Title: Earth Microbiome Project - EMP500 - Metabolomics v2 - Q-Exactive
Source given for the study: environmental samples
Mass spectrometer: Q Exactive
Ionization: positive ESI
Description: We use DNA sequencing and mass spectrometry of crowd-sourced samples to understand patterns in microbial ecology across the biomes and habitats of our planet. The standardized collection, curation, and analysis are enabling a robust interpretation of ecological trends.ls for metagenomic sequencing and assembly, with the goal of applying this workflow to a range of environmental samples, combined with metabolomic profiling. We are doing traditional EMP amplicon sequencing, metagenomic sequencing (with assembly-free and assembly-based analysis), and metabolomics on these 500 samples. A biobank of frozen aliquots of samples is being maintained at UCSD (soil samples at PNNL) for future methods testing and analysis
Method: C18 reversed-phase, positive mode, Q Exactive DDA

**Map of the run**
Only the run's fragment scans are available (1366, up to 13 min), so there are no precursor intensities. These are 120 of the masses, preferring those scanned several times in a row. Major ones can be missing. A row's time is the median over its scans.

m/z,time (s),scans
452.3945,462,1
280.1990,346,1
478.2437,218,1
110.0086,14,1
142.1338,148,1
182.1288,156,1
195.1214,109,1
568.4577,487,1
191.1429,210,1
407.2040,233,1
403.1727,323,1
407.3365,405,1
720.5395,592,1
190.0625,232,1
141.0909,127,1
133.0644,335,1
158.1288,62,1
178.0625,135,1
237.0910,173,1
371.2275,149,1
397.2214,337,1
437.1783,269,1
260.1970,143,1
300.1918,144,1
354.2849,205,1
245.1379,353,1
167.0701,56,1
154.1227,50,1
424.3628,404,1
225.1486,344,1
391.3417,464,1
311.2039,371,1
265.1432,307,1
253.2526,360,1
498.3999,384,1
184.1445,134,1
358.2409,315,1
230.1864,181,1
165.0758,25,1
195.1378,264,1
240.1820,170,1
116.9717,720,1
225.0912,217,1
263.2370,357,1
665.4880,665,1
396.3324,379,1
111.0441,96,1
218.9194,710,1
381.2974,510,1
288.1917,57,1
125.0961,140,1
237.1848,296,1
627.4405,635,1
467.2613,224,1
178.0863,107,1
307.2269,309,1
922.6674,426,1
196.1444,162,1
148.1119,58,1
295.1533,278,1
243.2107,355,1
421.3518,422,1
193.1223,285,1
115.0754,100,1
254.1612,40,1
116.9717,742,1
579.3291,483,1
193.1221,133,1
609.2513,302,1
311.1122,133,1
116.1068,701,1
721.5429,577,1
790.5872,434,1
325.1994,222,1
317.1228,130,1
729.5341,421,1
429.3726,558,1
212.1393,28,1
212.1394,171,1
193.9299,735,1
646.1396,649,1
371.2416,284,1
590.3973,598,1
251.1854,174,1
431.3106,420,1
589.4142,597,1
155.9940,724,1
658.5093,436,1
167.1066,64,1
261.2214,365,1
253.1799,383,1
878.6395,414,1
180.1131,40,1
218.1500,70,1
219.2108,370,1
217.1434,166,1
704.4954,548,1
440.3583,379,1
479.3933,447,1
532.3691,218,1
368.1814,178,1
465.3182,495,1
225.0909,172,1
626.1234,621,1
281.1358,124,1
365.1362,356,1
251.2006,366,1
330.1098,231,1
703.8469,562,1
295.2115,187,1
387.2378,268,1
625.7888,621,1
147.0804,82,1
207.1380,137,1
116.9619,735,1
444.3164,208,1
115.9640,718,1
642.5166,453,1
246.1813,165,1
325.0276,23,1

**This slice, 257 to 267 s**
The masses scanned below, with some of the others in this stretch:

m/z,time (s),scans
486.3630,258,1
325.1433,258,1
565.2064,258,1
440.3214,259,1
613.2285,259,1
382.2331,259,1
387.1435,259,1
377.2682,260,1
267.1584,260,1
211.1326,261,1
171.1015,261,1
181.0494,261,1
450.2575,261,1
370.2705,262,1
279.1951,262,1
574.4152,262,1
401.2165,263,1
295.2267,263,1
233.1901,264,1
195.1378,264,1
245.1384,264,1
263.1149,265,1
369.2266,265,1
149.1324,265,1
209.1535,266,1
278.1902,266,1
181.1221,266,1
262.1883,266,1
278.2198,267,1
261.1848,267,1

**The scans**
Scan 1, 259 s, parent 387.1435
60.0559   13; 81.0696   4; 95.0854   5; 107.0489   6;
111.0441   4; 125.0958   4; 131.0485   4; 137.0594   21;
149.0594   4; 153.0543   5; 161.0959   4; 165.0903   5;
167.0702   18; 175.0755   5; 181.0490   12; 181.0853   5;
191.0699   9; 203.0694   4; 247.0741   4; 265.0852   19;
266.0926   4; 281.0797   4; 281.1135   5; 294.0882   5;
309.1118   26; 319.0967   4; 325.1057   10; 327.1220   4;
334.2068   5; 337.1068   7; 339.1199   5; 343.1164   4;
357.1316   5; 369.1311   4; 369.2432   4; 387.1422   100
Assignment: Ion formula probably C21H23O7+.
Peak formulas, by exact mass:
- 81.0696: C6H9+
- 95.0854: C7H11+
- 107.0489: C7H7O+
- 111.0441: C6H7O2+
- 125.0958: C8H13O+
- 131.0485: C9H7O+
- 137.0594: C8H9O2+
- 149.0594: C9H9O2+
- 153.0543: C8H9O3+
- 161.0959: C11H13O+
- 165.0903: C10H13O2+
- 167.0702: C9H11O3+
- 175.0755: C11H11O2+
- 181.0490: C9H9O4+
- 181.0853: C10H13O3+
- 191.0699: C11H11O3+
- 203.0694: C12H11O3+
- 265.0852: C17H13O3+
- 294.0882: C18H14O4+•
- 309.1118: C19H17O4+
- 319.0967: C20H15O4+
- 327.1220: C19H19O5+
- 337.1068: C20H17O5+
- 343.1164: C19H19O6+
- 387.1422: C21H23O7+ (precursor)

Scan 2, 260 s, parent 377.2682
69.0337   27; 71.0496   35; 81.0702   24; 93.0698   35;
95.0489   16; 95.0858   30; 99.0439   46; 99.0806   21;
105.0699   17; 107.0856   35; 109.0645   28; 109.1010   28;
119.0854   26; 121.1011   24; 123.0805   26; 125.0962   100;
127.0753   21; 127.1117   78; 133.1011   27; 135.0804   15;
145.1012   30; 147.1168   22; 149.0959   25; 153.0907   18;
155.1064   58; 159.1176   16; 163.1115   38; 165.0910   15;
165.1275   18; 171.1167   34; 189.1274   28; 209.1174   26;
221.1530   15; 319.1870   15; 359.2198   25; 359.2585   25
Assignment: Ion formula probably C23H37O4+. This ion alone may not settle the call.
Peak formulas, by exact mass:
- 69.0337: C4H5O+
- 71.0496: C4H7O+
- 81.0702: C6H9+
- 93.0698: C7H9+
- 95.0489: C6H7O+
- 95.0858: C7H11+
- 99.0439: C5H7O2+
- 99.0806: C6H11O+
- 105.0699: C8H9+
- 107.0856: C8H11+
- 109.0645: C7H9O+
- 109.1010: C8H13+
- 119.0854: C9H11+
- 121.1011: C9H13+
- 123.0805: C8H11O+
- 125.0962: C8H13O+
- 127.0753: C7H11O2+
- 127.1117: C8H15O+
- 133.1011: C10H13+
- 135.0804: C9H11O+
- 145.1012: C11H13+
- 147.1168: C11H15+
- 149.0959: C10H13O+
- 153.0907: C9H13O2+
- 155.1064: C9H15O2+
- 159.1176: C12H15+
- 163.1115: C11H15O+
- 165.0910: C10H13O2+
- 165.1275: C11H17O+
- 171.1167: C13H15+
- 189.1274: C13H17O+
- 209.1174: C12H17O3+
- 221.1530: C14H21O2+
- 359.2585: C23H35O3+

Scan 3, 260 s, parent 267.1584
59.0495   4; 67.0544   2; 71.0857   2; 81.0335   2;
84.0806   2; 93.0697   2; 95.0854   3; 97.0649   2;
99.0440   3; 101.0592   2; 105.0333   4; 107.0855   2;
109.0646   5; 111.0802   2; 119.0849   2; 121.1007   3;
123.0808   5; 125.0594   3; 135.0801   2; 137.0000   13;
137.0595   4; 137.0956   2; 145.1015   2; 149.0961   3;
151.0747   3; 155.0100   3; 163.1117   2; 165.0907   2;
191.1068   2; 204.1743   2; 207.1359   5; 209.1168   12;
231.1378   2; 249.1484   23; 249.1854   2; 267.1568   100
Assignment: Mass differences fit H2O to 249.1484, C6H10O4 to 121.1007. Low-mass fragments fit 163.1117 C11H15O+, 149.0961 C10H13O+, 145.1015 C11H13+, 137.0956 C9H13O+, 135.0801 C9H11O+, 125.0594 C7H9O2+, 123.0808 C8H11O+, 121.1007 C9H13+, 111.0802 C7H11O+, 109.0646 C7H9O+, 107.0855 C8H11+, 101.0592 C5H9O2+, 99.0440 C5H7O2+, 97.0649 C6H9O+, 95.0854 C7H11+, 93.0697 C7H9+, 84.0806 C5H10N+, 81.0335 C5H5O+, 71.0857 C5H11+, 67.0544 C5H7+, 59.0495 C3H7O+.

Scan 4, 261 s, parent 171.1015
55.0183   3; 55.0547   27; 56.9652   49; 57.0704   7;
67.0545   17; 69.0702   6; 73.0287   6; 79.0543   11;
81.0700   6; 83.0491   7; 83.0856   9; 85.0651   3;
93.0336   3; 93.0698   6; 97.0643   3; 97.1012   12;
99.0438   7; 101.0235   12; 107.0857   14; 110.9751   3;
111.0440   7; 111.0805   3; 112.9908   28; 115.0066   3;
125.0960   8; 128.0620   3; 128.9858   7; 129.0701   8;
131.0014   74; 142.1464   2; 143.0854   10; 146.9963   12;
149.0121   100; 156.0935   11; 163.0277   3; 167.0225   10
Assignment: The ion is C9H15O3+. Some main peaks are unassigned, so the spectrum may be mixed.

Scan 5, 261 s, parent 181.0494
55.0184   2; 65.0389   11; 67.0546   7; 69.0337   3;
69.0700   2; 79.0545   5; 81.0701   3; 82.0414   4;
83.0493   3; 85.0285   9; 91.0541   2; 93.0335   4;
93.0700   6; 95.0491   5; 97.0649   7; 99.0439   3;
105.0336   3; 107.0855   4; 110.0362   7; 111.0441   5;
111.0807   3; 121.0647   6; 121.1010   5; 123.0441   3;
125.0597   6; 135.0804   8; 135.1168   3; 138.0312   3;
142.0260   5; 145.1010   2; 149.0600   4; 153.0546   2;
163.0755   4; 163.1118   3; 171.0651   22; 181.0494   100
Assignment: The ion is C9H9O4+. May be an in-source fragment.
Peak formulas, by exact mass:
- 55.0184: C3H3O+
- 65.0389: C5H5+
- 67.0546: C5H7+
- 69.0337: C4H5O+
- 79.0545: C6H7+
- 81.0701: C6H9+
- 83.0493: C5H7O+
- 85.0285: C4H5O2+
- 91.0541: C7H7+
- 93.0335: C6H5O+
- 93.0700: C7H9+
- 95.0491: C6H7O+
- 97.0649: C6H9O+
- 99.0439: C5H7O2+
- 105.0336: C7H5O+
- 110.0362: C6H6O2+•
- 111.0441: C6H7O2+
- 123.0441: C7H7O2+
- 125.0597: C7H9O2+
- 138.0312: C7H6O3+•
- 142.0260: C6H6O4+•
- 153.0546: C8H9O3+
- 181.0494: C9H9O4+ (precursor)

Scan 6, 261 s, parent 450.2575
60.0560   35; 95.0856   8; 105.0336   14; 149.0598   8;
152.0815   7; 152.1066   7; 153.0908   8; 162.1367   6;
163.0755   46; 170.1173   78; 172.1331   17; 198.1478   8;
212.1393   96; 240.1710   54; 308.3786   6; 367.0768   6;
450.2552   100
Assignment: Low-mass fragments fit 172.1331 C9H18NO2+, 170.1173 C9H16NO2+, 152.1066 C9H14NO+, 152.0815 C7H10N3O+, 95.0856 C7H11+. Formula candidates: C21H37N3NaO6+, score 0.24.

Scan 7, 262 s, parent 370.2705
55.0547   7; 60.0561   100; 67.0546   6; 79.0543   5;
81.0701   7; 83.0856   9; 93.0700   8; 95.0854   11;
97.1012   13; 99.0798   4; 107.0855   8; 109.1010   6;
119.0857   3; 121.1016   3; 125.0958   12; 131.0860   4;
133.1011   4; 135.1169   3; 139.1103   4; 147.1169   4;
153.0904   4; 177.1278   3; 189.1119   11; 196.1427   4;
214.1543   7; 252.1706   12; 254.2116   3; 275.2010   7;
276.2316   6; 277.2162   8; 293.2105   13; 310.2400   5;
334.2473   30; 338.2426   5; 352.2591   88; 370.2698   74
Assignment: Ion formula probably C19H36N3O4+.
Peak formulas, by exact mass:
- 55.0547: C4H7+
- 67.0546: C5H7+
- 79.0543: C6H7+
- 81.0701: C6H9+
- 83.0856: C6H11+
- 93.0700: C7H9+
- 95.0854: C7H11+
- 97.1012: C7H13+
- 107.0855: C8H11+
- 109.1010: C8H13+
- 125.0958: C8H13O+
- 133.1011: C10H13+
- 153.0904: C9H13O2+
- 189.1119: C9H17O4+
- 214.1543: C10H20N3O2+
- 252.1706: C13H22N3O2+
- 275.2010: C18H27O2+
- 276.2316: C18H30NO+
- 277.2162: C18H29O2+
- 293.2105: C18H29O3+
- 338.2426: C18H32N3O3+
- 352.2591: C19H34N3O3+
- 370.2698: C19H36N3O4+ (precursor)

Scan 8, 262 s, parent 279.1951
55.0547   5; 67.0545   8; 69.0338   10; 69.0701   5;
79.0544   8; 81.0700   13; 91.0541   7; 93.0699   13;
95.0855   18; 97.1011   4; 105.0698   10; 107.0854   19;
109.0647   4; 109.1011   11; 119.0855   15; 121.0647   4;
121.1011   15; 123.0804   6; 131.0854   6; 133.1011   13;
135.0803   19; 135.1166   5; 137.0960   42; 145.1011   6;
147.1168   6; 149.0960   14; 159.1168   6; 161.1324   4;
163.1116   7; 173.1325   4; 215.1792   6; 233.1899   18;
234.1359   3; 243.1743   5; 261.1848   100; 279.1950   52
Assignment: The ion is C17H27O3+.
Peak formulas, by exact mass:
- 55.0547: C4H7+
- 67.0545: C5H7+
- 69.0338: C4H5O+
- 69.0701: C5H9+
- 79.0544: C6H7+
- 81.0700: C6H9+
- 91.0541: C7H7+
- 93.0699: C7H9+
- 95.0855: C7H11+
- 105.0698: C8H9+
- 107.0854: C8H11+
- 109.1011: C8H13+
- 119.0855: C9H11+
- 121.0647: C8H9O+
- 121.1011: C9H13+
- 123.0804: C8H11O+
- 131.0854: C10H11+
- 133.1011: C10H13+
- 135.0803: C9H11O+
- 135.1166: C10H15+
- 137.0960: C9H13O+
- 145.1011: C11H13+
- 147.1168: C11H15+
- 149.0960: C10H13O+
- 159.1168: C12H15+
- 163.1116: C11H15O+
- 215.1792: C16H23+
- 233.1899: C16H25O+
- 243.1743: C17H23O+
- 261.1848: C17H25O2+
- 279.1950: C17H27O3+ (precursor)

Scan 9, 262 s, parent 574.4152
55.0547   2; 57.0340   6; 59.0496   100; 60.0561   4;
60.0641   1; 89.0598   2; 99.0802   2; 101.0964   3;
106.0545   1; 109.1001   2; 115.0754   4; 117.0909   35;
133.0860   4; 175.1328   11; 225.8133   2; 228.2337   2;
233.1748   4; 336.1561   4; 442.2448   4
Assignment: Ion C27H60NO11+, likely [M+NH4]+ of C27H56O11; structure open.
Structure candidates for C27H56O11 [M+NH4]+, most likely first:
- CC(O)COC(C)COC(C)COC(C)COC(C)COC(C)COC(C)COC(C)COC(CO)CO (in silico) 9%
- CC(CO)OCC(C)OCC(C)OCC(C)OCC(C)OCC(C)OCC(C)OCCOCCOCCO (in silico) 3%
- not listed 88%
Peak formulas, by exact mass:
- 57.0340: C3H5O+
- 59.0496: C3H7O+
- 115.0754: C6H11O2+
- 117.0909: C6H13O2+
- 175.1328: C9H19O3+

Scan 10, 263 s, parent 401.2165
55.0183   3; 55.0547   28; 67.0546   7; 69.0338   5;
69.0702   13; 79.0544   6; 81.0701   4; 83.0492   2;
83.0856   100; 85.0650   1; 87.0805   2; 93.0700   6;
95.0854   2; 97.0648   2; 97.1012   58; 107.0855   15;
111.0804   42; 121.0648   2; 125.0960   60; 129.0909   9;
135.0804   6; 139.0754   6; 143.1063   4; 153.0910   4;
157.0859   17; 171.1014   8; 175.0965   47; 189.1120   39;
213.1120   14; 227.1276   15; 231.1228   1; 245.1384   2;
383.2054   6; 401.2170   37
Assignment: Ion formula probably C20H33O8+.
Peak formulas, by exact mass:
- 55.0547: C4H7+
- 67.0546: C5H7+
- 69.0338: C4H5O+
- 69.0702: C5H9+
- 79.0544: C6H7+
- 81.0701: C6H9+
- 83.0856: C6H11+
- 93.0700: C7H9+
- 97.1012: C7H13+
- 107.0855: C8H11+
- 111.0804: C7H11O+
- 125.0960: C8H13O+
- 129.0909: C7H13O2+
- 135.0804: C9H11O+
- 139.0754: C8H11O2+
- 153.0910: C9H13O2+
- 157.0859: C8H13O3+
- 171.1014: C9H15O3+
- 175.0965: C8H15O4+
- 189.1120: C9H17O4+
- 213.1120: C11H17O4+
- 227.1276: C12H19O4+
- 383.2054: C20H31O7+
- 401.2170: C20H33O8+ (precursor)

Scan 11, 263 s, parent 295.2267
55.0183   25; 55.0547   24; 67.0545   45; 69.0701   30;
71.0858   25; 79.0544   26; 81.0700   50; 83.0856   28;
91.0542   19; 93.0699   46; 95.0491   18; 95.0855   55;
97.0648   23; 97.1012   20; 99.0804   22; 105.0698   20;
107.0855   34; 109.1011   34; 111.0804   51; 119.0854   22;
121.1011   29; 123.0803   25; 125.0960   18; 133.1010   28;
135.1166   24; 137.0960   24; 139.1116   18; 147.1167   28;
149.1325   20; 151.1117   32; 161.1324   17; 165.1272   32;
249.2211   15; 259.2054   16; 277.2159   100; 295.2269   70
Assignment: The ion is C18H31O3+.
Peak formulas, by exact mass:
- 55.0183: C3H3O+
- 55.0547: C4H7+
- 67.0545: C5H7+
- 69.0701: C5H9+
- 71.0858: C5H11+
- 79.0544: C6H7+
- 81.0700: C6H9+
- 83.0856: C6H11+
- 91.0542: C7H7+
- 93.0699: C7H9+
- 95.0491: C6H7O+
- 95.0855: C7H11+
- 97.0648: C6H9O+
- 97.1012: C7H13+
- 99.0804: C6H11O+
- 105.0698: C8H9+
- 107.0855: C8H11+
- 109.1011: C8H13+
- 111.0804: C7H11O+
- 119.0854: C9H11+
- 121.1011: C9H13+
- 123.0803: C8H11O+
- 125.0960: C8H13O+
- 133.1010: C10H13+
- 135.1166: C10H15+
- 137.0960: C9H13O+
- 139.1116: C9H15O+
- 147.1167: C11H15+
- 149.1325: C11H17+
- 151.1117: C10H15O+
- 161.1324: C12H17+
- 165.1272: C11H17O+
- 249.2211: C17H29O+
- 259.2054: C18H27O+
- 277.2159: C18H29O2+
- 295.2269: C18H31O3+ (precursor)

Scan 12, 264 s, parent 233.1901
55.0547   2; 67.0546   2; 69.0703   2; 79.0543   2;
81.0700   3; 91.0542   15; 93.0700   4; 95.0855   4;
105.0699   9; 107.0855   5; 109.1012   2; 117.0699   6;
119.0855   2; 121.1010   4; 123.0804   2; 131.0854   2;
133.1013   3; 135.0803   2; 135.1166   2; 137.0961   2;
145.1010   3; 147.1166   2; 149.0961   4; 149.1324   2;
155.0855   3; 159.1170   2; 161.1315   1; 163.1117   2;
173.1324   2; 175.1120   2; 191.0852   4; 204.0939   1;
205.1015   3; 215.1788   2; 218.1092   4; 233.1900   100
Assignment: The ion is C16H25O+.
Peak formulas, by exact mass:
- 55.0547: C4H7+
- 67.0546: C5H7+
- 69.0703: C5H9+
- 79.0543: C6H7+
- 81.0700: C6H9+
- 91.0542: C7H7+
- 93.0700: C7H9+
- 95.0855: C7H11+
- 105.0699: C8H9+
- 107.0855: C8H11+
- 109.1012: C8H13+
- 117.0699: C9H9+
- 119.0855: C9H11+
- 121.1010: C9H13+
- 123.0804: C8H11O+
- 131.0854: C10H11+
- 133.1013: C10H13+
- 135.0803: C9H11O+
- 135.1166: C10H15+
- 137.0961: C9H13O+
- 145.1010: C11H13+
- 147.1166: C11H15+
- 149.0961: C10H13O+
- 149.1324: C11H17+
- 159.1170: C12H15+
- 161.1315: C12H17+
- 163.1117: C11H15O+
- 173.1324: C13H17+
- 175.1120: C12H15O+
- 215.1788: C16H23+
- 233.1900: C16H25O+ (precursor)

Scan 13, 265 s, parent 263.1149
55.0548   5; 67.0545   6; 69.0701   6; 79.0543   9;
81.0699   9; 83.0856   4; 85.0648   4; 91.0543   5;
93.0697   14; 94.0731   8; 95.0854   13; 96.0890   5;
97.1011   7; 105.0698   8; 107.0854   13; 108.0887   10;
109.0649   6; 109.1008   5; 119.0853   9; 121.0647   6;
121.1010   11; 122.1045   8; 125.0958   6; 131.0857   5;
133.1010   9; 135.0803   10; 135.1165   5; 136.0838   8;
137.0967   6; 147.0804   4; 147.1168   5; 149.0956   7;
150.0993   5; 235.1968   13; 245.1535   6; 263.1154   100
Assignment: Low-mass fragments fit 147.1168 C11H15+, 135.0803 C9H11O+, 133.1010 C10H13+, 131.0857 C10H11+, 125.0958 C8H13O+, 121.1010 C9H13+, 121.0647 C8H9O+, 119.0853 C9H11+, 109.1008 C8H13+, 109.0649 C7H9O+, 107.0854 C8H11+, 105.0698 C8H9+, 97.1011 C7H13+, 95.0854 C7H11+, 93.0697 C7H9+, 91.0543 C7H7+, 85.0648 C5H9O+, 83.0856 C6H11+, 81.0699 C6H9+, 79.0543 C6H7+, 69.0701 C5H9+, 67.0545 C5H7+. Possible markers: 91.0543 (benzyl or tropylium).

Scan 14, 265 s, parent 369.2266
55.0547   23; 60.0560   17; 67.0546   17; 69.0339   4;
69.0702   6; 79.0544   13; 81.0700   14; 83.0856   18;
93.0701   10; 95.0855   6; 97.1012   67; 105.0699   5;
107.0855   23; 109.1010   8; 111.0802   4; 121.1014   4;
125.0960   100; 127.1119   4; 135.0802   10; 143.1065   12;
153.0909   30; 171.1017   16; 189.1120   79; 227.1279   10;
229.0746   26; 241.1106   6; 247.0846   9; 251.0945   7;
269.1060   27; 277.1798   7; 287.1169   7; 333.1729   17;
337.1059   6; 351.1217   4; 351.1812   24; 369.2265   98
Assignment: Ion formula probably C20H33O6+. This ion alone may not settle the call.
Peak formulas, by exact mass:
- 55.0547: C4H7+
- 67.0546: C5H7+
- 69.0339: C4H5O+
- 69.0702: C5H9+
- 79.0544: C6H7+
- 81.0700: C6H9+
- 83.0856: C6H11+
- 93.0701: C7H9+
- 95.0855: C7H11+
- 97.1012: C7H13+
- 105.0699: C8H9+
- 107.0855: C8H11+
- 109.1010: C8H13+
- 111.0802: C7H11O+
- 121.1014: C9H13+
- 125.0960: C8H13O+
- 135.0802: C9H11O+
- 143.1065: C8H15O2+
- 153.0909: C9H13O2+
- 171.1017: C9H15O3+
- 189.1120: C9H17O4+
- 227.1279: C12H19O4+
- 277.1798: C17H25O3+
- 369.2265: C20H33O6+ (precursor)

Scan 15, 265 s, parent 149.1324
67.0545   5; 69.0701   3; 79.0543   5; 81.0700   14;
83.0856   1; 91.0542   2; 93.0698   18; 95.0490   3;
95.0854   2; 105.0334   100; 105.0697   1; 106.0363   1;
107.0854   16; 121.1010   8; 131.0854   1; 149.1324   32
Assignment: The ion is C11H17+.

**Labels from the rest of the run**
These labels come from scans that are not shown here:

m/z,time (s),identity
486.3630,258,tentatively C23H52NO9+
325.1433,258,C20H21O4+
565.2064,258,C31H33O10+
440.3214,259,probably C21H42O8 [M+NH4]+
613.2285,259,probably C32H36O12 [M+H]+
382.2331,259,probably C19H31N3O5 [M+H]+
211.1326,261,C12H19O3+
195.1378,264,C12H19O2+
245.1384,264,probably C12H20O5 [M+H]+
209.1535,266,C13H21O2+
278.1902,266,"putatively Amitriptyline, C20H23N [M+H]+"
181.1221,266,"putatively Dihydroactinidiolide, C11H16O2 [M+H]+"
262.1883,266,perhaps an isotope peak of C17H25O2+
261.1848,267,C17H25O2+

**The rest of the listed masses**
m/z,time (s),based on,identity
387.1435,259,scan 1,tentatively C21H23O7+
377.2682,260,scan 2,tentatively C23H37O4+
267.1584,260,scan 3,unknown
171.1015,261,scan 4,probably C9H15O3+ (the spectrum may be mixed)
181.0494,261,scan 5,C9H9O4+
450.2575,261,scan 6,unknown
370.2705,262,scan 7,tentatively C19H36N3O4+
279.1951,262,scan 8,C17H27O3+
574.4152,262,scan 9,probably C27H56O11 [M+NH4]+
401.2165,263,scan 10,tentatively C20H33O8+
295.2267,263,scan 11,C18H31O3+
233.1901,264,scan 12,C16H25O+
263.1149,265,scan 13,unknown
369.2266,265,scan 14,tentatively C20H33O6+
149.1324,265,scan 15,probably C11H17+
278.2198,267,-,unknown